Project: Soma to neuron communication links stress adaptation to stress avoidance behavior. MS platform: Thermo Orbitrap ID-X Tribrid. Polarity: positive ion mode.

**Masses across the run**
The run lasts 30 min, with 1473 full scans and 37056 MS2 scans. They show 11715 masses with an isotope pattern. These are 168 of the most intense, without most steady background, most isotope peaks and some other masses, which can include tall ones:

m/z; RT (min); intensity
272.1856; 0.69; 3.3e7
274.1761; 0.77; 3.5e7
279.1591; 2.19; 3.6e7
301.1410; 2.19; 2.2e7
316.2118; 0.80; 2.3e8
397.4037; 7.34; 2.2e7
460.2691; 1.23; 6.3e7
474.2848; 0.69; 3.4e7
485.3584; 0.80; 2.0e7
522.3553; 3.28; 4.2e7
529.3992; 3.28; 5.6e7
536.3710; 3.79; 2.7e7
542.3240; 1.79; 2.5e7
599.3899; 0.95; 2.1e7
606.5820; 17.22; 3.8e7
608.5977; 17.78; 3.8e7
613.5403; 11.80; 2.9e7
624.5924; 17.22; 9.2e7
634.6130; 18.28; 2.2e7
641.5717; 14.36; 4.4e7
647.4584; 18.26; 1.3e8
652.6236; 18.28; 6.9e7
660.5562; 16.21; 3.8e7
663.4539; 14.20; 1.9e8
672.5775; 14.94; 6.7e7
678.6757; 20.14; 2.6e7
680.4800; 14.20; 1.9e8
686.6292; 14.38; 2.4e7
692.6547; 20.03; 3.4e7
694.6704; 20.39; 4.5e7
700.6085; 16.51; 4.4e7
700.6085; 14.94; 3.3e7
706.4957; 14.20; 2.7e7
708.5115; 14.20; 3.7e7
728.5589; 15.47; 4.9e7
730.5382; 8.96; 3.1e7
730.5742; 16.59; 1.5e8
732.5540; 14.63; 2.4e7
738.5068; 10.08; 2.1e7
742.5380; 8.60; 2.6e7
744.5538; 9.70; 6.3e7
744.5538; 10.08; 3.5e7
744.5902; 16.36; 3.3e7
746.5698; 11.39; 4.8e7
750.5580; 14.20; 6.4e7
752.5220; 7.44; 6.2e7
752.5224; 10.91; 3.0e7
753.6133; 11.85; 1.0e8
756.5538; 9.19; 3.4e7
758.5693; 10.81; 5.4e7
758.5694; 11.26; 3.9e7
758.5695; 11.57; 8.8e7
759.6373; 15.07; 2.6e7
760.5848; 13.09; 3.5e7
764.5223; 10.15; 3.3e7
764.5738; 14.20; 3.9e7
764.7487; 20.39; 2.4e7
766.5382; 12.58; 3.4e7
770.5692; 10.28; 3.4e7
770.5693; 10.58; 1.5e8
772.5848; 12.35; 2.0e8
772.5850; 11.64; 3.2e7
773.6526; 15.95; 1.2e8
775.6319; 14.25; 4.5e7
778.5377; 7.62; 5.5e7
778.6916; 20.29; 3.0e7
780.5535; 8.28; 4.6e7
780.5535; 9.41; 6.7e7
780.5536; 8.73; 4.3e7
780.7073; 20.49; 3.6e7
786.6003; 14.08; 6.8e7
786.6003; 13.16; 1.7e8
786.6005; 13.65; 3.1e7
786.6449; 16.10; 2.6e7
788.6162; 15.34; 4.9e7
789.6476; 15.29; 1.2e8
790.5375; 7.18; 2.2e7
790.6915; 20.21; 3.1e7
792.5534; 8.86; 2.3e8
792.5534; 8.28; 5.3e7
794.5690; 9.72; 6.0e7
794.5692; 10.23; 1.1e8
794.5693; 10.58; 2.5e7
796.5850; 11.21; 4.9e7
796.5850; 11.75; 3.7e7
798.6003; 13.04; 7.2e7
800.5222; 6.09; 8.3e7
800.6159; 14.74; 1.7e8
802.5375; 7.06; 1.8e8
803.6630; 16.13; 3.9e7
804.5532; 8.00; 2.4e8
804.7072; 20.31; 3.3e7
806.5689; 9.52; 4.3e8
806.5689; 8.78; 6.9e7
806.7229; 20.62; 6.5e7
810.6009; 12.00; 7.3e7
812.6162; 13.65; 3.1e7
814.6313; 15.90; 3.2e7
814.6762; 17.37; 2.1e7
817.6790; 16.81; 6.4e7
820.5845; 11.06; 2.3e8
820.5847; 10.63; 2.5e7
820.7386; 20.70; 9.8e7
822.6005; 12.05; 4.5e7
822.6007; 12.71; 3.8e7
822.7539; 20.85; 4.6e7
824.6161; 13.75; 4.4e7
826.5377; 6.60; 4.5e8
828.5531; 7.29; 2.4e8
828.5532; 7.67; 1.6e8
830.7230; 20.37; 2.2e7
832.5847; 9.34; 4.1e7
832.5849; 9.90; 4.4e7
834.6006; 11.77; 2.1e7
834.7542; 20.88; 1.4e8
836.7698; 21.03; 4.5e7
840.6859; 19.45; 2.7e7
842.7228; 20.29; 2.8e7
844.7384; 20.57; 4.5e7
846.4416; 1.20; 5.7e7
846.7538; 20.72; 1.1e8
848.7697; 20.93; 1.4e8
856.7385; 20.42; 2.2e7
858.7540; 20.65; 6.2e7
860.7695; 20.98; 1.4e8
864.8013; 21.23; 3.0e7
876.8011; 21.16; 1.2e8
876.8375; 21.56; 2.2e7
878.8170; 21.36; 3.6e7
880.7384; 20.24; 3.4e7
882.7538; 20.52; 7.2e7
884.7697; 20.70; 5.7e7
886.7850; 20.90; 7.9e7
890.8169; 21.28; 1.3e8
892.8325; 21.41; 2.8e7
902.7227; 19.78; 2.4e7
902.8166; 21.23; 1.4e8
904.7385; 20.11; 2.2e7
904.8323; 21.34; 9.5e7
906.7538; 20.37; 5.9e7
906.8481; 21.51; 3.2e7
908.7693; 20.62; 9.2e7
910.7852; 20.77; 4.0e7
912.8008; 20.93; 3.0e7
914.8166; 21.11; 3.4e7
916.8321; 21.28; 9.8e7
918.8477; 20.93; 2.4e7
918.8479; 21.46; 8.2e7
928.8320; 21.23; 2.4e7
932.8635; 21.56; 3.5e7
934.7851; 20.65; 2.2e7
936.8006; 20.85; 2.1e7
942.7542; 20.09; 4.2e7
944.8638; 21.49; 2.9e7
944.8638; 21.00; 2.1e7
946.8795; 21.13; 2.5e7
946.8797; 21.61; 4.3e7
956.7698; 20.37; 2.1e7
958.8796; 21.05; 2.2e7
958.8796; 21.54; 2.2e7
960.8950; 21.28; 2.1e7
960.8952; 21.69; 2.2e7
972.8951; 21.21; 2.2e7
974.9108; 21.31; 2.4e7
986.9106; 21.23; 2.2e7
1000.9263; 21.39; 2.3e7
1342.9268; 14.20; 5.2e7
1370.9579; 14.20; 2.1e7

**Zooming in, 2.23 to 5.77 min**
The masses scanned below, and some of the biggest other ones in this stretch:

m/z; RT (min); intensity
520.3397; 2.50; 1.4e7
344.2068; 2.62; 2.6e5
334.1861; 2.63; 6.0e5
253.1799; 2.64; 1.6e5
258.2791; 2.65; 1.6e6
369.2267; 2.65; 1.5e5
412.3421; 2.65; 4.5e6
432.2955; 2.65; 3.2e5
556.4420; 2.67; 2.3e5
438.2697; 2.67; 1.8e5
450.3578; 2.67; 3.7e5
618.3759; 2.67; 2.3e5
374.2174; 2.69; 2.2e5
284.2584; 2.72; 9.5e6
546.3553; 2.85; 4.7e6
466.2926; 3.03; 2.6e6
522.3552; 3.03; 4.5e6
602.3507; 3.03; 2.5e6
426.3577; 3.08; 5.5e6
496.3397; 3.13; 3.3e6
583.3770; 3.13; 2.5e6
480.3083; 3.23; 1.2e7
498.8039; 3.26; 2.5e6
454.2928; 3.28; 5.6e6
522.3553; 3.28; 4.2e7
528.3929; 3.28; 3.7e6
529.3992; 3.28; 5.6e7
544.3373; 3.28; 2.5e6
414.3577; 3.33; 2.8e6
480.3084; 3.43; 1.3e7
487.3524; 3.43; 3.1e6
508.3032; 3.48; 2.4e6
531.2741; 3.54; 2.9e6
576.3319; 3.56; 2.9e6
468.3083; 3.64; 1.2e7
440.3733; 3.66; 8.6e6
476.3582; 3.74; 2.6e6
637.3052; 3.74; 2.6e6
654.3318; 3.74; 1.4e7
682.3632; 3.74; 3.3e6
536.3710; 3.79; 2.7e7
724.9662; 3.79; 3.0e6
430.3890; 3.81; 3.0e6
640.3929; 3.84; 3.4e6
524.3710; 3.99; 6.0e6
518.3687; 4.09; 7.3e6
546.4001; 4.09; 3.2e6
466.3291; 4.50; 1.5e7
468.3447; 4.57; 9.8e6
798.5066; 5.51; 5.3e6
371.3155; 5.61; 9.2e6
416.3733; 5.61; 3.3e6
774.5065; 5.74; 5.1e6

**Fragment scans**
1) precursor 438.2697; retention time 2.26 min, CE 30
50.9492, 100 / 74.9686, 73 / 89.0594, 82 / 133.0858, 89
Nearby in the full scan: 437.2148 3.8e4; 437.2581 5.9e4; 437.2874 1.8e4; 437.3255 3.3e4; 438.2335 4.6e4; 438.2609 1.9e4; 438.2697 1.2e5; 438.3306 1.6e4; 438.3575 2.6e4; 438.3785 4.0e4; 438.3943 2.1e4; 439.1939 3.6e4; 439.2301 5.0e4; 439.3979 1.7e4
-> Tentative composition C20H40NO9+. This ion alone may not settle the call. Some main peaks are unassigned, so the spectrum may be mixed. The spectrum may be mixed.

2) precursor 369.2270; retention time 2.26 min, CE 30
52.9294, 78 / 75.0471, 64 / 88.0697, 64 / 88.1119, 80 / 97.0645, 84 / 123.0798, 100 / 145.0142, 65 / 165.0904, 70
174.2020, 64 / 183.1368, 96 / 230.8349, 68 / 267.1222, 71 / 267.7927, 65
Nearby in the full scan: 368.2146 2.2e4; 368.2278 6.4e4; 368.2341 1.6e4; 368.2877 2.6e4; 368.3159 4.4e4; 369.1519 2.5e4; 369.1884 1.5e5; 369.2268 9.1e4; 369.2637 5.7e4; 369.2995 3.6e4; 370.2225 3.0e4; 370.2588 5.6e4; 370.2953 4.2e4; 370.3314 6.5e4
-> Tentative composition C20H33O6+. This ion alone may not settle the call. The spectrum may be mixed.

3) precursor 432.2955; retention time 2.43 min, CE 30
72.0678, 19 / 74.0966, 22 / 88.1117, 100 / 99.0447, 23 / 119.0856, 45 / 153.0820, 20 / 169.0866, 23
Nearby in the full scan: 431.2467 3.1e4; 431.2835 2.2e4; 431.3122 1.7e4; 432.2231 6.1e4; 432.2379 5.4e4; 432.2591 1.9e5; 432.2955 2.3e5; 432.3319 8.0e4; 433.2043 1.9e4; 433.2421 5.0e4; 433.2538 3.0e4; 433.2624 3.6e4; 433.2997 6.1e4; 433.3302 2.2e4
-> Tentative composition C22H42NO7+. This scan alone may not settle the call. Confidence 0.71. The spectrum may be mixed.
Peak formulas, by exact mass: 169.0866 C9H13O3+; 119.0856 C9H11+; 99.0447 C5H7O2+; 88.1117 C5H14N+; 74.0966 C4H12N+

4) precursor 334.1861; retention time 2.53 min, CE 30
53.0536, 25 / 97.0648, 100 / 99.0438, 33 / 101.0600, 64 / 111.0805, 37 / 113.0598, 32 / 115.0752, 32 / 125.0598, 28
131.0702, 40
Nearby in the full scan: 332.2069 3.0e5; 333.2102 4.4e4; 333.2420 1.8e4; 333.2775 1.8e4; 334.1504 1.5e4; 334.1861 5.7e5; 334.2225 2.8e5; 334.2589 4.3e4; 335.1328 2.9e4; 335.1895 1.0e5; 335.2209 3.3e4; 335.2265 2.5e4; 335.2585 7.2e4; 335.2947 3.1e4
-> Composition C15H28NO7+; not identified further. Confidence 0.97.
Peak formulas, by exact mass: 131.0702 C6H11O3+; 125.0598 C7H9O2+; 115.0752 C6H11O2+; 113.0598 C6H9O2+; 111.0805 C7H11O+; 101.0600 C5H9O2+; 99.0438 C5H7O2+; 97.0648 C6H9O+

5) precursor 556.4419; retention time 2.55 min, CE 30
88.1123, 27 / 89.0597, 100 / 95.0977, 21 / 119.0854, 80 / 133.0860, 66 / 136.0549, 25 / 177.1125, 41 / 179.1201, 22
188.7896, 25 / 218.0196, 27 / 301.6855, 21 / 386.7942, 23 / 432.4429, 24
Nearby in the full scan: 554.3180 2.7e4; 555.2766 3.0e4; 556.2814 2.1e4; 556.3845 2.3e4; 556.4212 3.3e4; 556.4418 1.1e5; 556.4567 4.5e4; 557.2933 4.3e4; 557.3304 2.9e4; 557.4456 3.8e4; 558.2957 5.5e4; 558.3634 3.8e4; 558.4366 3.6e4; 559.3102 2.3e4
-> Composition C28H62NO9+; not identified further. Confidence 0.95.
Peak formulas, by exact mass: 177.1125 C8H17O4+; 133.0860 C6H13O3+; 119.0854 C9H11+; 89.0597 C4H9O2+

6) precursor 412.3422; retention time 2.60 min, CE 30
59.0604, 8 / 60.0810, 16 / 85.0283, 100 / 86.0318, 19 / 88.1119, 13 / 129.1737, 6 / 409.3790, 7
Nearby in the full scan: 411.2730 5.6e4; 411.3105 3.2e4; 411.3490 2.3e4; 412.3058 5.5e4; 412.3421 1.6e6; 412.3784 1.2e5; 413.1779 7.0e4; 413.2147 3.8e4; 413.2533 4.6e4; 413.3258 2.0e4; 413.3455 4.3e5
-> Composition C24H46NO4+; not identified further. Confidence 0.99. Class: Fatty Acyls.
Peak formulas, by exact mass: 88.1119 C5H14N+; 85.0283 C4H5O2+; 60.0810 C3H10N+

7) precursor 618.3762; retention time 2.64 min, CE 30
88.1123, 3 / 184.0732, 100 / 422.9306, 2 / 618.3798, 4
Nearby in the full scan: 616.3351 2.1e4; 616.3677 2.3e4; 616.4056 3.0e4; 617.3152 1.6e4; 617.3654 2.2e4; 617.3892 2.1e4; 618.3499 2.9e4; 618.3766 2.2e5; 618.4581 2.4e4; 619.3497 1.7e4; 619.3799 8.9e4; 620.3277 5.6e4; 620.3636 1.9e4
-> Composition C31H57NO9P+; not identified further. This ion alone may not settle the call. Confidence 0.92.
Peak formulas, by exact mass: 618.3798 C31H57NO9P+ precursor; 184.0732 C5H15NO4P+

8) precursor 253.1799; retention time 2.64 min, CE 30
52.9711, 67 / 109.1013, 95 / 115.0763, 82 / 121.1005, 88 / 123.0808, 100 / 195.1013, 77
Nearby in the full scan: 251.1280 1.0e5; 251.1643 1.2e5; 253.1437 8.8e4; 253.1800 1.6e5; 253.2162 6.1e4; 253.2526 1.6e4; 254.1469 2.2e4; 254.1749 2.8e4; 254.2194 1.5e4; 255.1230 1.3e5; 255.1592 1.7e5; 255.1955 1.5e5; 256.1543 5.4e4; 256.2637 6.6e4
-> Composition C15H25O3+; not identified further. Confidence 0.92.
Structure candidates for C15H24O3 [M+H]+, most likely first: 1-(2,6,6-trimethyl-3-oxocyclohexen-1-yl)butan-2-yl acetate, CCC(CC1=C(C)C(=O)CCC1(C)C)OC(C)=O: 0.05; 4-(2,6,6-trimethyl-3-oxocyclohexen-1-yl)butan-2-yl acetate, CC(=O)OC(C)CCC1=C(C)C(=O)CCC1(C)C (in silico): 0.04; CC(=O)OC1CC2OC(C)(C1)C1CC(C)(C)CC21: 0.03; something else: 0.88
Peak formulas, by exact mass: 195.1013 C11H15O3+; 123.0808 C8H11O+; 121.1005 C9H13+; 109.1013 C8H13+

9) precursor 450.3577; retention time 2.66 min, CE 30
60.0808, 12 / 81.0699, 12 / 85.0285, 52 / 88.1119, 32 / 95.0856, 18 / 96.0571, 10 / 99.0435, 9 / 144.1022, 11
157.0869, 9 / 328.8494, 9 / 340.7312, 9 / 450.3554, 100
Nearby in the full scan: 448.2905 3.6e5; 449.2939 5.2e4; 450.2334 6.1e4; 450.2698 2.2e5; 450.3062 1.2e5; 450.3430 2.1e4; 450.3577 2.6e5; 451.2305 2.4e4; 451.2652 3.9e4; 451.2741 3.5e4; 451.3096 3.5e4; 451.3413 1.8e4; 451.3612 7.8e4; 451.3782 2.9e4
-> Composition C27H48NO4+; not identified further. Confidence 0.99.
Peak formulas, by exact mass: 450.3554 C27H48NO4+ precursor; 144.1022 C7H14NO2+; 99.0435 C5H7O2+; 95.0856 C7H11+; 88.1119 C5H14N+; 85.0285 C4H5O2+; 81.0699 C6H9+; 60.0808 C3H10N+

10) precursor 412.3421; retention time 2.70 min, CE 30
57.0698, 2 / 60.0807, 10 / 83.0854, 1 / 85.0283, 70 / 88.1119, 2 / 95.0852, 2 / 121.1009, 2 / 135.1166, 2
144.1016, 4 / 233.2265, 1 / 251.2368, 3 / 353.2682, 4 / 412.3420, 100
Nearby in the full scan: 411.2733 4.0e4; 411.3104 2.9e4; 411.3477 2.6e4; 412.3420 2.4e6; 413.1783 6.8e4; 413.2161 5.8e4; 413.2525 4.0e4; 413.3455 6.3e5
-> CAR 17:1, C24H45NO4, [M+H]+; acylcarnitine by its class-specific fragments.
Peak formulas, by exact mass: 412.3420 C24H46NO4+ precursor; 353.2682 C21H37O4+; 144.1016 C7H14NO2+; 85.0283 C4H5O2+; 60.0807 C3H10N+

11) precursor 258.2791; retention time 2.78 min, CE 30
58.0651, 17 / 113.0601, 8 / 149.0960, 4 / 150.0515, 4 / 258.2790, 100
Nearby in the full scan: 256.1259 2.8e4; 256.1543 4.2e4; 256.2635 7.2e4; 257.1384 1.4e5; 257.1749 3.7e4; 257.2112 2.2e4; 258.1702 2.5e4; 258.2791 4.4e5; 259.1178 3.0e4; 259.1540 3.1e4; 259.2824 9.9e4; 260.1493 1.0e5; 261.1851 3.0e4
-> Composition C16H36NO+; not identified further. Confidence 0.91.
Peak formulas, by exact mass: 258.2790 C16H36NO+ precursor; 58.0651 C3H8N+

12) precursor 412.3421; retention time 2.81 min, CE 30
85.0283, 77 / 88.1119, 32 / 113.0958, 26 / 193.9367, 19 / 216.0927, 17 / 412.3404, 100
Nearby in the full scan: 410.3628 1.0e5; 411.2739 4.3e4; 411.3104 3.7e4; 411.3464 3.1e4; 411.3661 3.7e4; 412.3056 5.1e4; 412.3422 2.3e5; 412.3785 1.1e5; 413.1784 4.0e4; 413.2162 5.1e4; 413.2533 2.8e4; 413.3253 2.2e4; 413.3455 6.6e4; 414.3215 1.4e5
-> Composition C24H46NO4+; not identified further. This scan alone may not settle the call. Confidence 0.97.
Peak formulas, by exact mass: 412.3404 C24H46NO4+ precursor; 113.0958 C7H13O+; 88.1119 C5H14N+; 85.0283 C4H5O2+

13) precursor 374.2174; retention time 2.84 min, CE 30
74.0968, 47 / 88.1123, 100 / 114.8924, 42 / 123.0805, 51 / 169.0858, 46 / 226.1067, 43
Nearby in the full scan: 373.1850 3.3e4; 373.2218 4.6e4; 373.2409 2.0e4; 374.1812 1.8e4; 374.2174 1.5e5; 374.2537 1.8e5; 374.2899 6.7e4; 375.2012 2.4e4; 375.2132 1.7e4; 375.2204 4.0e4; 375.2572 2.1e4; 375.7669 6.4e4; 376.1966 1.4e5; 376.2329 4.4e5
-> Tentative composition C18H32NO7+. This scan alone may not settle the call. Confidence 0.83. The spectrum may be mixed.
Peak formulas, by exact mass: 226.1067 C11H16NO4+; 169.0858 C9H13O3+; 123.0805 C8H11O+; 88.1123 C5H14N+; 74.0968 C4H12N+

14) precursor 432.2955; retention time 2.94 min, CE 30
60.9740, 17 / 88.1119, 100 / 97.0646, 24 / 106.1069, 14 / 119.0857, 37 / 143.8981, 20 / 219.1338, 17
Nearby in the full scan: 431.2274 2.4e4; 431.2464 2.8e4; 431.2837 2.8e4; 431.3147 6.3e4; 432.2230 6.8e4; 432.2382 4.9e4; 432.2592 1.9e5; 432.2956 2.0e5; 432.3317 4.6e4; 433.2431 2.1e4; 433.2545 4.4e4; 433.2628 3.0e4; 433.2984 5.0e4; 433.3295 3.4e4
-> Tentative composition C22H42NO7+. This scan alone may not settle the call. Confidence 0.71. The spectrum may be mixed.
Peak formulas, by exact mass: 119.0857 C9H11+; 97.0646 C6H9O+; 88.1119 C5H14N+

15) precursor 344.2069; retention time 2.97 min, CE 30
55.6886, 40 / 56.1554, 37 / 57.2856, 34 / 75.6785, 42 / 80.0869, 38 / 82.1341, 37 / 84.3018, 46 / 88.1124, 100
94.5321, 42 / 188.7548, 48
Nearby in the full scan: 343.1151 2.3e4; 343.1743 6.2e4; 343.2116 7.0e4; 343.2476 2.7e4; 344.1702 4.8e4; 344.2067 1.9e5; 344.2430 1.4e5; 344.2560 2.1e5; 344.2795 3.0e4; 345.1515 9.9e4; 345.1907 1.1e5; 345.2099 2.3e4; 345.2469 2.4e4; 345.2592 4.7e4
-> Tentative composition C17H30NO6+. This ion alone may not settle the call. Some main peaks are unassigned, so the spectrum may be mixed. The spectrum may be mixed.

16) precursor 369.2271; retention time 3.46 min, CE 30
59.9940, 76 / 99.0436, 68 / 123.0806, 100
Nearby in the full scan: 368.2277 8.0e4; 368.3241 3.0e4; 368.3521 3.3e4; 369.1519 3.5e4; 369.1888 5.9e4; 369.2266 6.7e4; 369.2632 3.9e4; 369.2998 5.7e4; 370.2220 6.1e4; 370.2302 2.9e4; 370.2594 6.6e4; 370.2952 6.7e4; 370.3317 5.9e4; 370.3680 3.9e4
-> Tentative composition C20H33O6+. Confidence 0.64. The spectrum may be mixed.
Peak formulas, by exact mass: 123.0806 C8H11O+; 99.0436 C5H7O2+

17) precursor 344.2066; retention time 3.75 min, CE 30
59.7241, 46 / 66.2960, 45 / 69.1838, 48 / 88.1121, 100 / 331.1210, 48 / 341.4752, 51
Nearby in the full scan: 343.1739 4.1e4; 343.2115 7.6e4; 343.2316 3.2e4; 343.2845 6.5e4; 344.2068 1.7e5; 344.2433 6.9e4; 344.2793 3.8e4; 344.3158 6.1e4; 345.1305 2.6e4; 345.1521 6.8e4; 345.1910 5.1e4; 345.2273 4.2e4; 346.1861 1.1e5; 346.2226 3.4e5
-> Tentative composition C17H30NO6+. This ion alone may not settle the call. Some main peaks are unassigned, so the spectrum may be mixed.

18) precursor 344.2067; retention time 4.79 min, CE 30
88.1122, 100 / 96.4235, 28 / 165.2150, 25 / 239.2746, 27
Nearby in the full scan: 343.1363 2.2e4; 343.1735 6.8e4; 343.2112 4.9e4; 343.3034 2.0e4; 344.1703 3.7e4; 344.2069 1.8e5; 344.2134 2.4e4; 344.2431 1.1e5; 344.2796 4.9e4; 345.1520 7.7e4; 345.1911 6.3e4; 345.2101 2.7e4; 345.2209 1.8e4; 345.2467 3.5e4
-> Tentative composition C17H30NO6+. Confidence 0.54. The spectrum may be mixed.
Peak formulas, by exact mass: 88.1122 C5H14N+

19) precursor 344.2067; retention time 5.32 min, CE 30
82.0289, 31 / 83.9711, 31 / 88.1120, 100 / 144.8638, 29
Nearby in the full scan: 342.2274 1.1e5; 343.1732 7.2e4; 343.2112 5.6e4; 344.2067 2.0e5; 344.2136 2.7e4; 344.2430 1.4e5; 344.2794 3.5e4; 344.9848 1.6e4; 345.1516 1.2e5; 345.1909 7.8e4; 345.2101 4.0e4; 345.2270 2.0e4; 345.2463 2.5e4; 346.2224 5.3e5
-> Composition C17H30NO6+; not identified further. This ion alone may not settle the call. Confidence 0.92.
Peak formulas, by exact mass: 88.1120 C5H14N+; 82.0289 C4H4NO+

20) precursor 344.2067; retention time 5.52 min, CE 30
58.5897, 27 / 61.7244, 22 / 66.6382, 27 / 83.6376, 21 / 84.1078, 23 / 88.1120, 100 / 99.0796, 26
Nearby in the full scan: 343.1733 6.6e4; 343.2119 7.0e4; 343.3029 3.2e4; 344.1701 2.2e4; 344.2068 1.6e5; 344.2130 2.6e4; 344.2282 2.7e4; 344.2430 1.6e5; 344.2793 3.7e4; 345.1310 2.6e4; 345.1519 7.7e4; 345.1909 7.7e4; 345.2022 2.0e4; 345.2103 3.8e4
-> Tentative composition C17H30NO6+. Confidence 0.55. The spectrum may be mixed.
Peak formulas, by exact mass: 99.0796 C6H11O+; 88.1120 C5H14N+

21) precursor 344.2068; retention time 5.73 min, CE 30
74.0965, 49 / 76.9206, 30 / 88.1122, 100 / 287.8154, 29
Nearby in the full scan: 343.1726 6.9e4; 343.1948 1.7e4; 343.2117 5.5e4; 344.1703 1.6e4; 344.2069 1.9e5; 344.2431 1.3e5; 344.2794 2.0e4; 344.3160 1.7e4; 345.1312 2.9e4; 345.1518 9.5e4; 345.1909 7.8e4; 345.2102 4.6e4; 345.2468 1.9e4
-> Tentative composition C17H30NO6+. This scan alone may not settle the call. Confidence 0.84. The spectrum may be mixed.
Peak formulas, by exact mass: 88.1122 C5H14N+; 74.0965 C4H12N+

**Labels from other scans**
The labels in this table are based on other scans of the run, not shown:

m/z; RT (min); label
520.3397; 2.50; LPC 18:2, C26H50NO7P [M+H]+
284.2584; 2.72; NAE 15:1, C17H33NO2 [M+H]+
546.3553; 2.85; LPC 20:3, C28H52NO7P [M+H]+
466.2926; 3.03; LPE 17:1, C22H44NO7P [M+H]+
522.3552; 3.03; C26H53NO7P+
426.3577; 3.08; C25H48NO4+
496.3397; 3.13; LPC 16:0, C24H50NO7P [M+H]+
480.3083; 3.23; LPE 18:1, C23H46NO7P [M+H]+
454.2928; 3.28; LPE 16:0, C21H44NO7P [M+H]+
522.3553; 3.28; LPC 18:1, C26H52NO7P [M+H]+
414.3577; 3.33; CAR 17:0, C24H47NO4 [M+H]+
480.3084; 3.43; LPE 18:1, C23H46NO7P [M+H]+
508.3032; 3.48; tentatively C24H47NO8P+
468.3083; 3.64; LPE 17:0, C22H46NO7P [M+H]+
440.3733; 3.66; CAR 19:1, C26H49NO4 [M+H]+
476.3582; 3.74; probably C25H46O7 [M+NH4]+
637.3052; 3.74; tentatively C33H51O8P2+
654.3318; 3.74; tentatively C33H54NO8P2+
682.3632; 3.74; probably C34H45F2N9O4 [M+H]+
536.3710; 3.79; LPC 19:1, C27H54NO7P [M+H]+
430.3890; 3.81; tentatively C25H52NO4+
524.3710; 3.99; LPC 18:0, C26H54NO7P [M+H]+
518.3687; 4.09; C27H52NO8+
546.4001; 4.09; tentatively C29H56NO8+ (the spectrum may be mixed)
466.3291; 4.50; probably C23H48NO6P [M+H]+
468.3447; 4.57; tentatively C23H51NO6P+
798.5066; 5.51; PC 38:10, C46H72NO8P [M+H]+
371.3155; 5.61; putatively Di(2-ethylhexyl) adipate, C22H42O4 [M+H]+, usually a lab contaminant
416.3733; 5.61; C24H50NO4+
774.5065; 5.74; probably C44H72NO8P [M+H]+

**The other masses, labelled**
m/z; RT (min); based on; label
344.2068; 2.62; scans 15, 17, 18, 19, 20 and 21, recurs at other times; tentatively C17H30NO6+ (the spectrum may be mixed) (perhaps background, or a peak's tail)
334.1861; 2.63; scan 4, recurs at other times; C15H28NO7+ (perhaps background, or a peak's tail)
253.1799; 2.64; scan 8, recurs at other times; C15H25O3+ (perhaps background, or a peak's tail)
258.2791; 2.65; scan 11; C16H36NO+
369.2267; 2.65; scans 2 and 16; tentatively C20H33O6+ (the spectrum may be mixed)
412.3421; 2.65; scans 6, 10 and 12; CAR 17:1, C24H45NO4 [M+H]+
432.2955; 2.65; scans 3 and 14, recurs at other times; tentatively C22H42NO7+ (the spectrum may be mixed) (perhaps background, or a peak's tail)
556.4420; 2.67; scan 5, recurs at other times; C28H62NO9+ (perhaps background, or a peak's tail)
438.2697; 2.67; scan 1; tentatively C20H40NO9+ (the spectrum may be mixed)
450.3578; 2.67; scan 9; C27H48NO4+
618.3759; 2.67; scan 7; probably C31H57NO9P+
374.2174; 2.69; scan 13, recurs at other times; tentatively C18H32NO7+ (the spectrum may be mixed) (perhaps background, or a peak's tail)
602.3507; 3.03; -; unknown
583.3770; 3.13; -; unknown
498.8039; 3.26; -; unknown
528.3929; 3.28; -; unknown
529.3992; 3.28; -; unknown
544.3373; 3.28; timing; probably [M+Na]+ of the molecule that gives 522.3553 (LPC 18:1)
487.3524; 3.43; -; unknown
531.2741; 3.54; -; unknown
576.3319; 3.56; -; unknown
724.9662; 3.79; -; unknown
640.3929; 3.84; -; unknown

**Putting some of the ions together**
- At 3.28 min, 2 masses probably come from one molecule, LPC 18:1 (C26H52NO7P): 522.3553 [M+H]+ and 544.3373 [M+Na]+.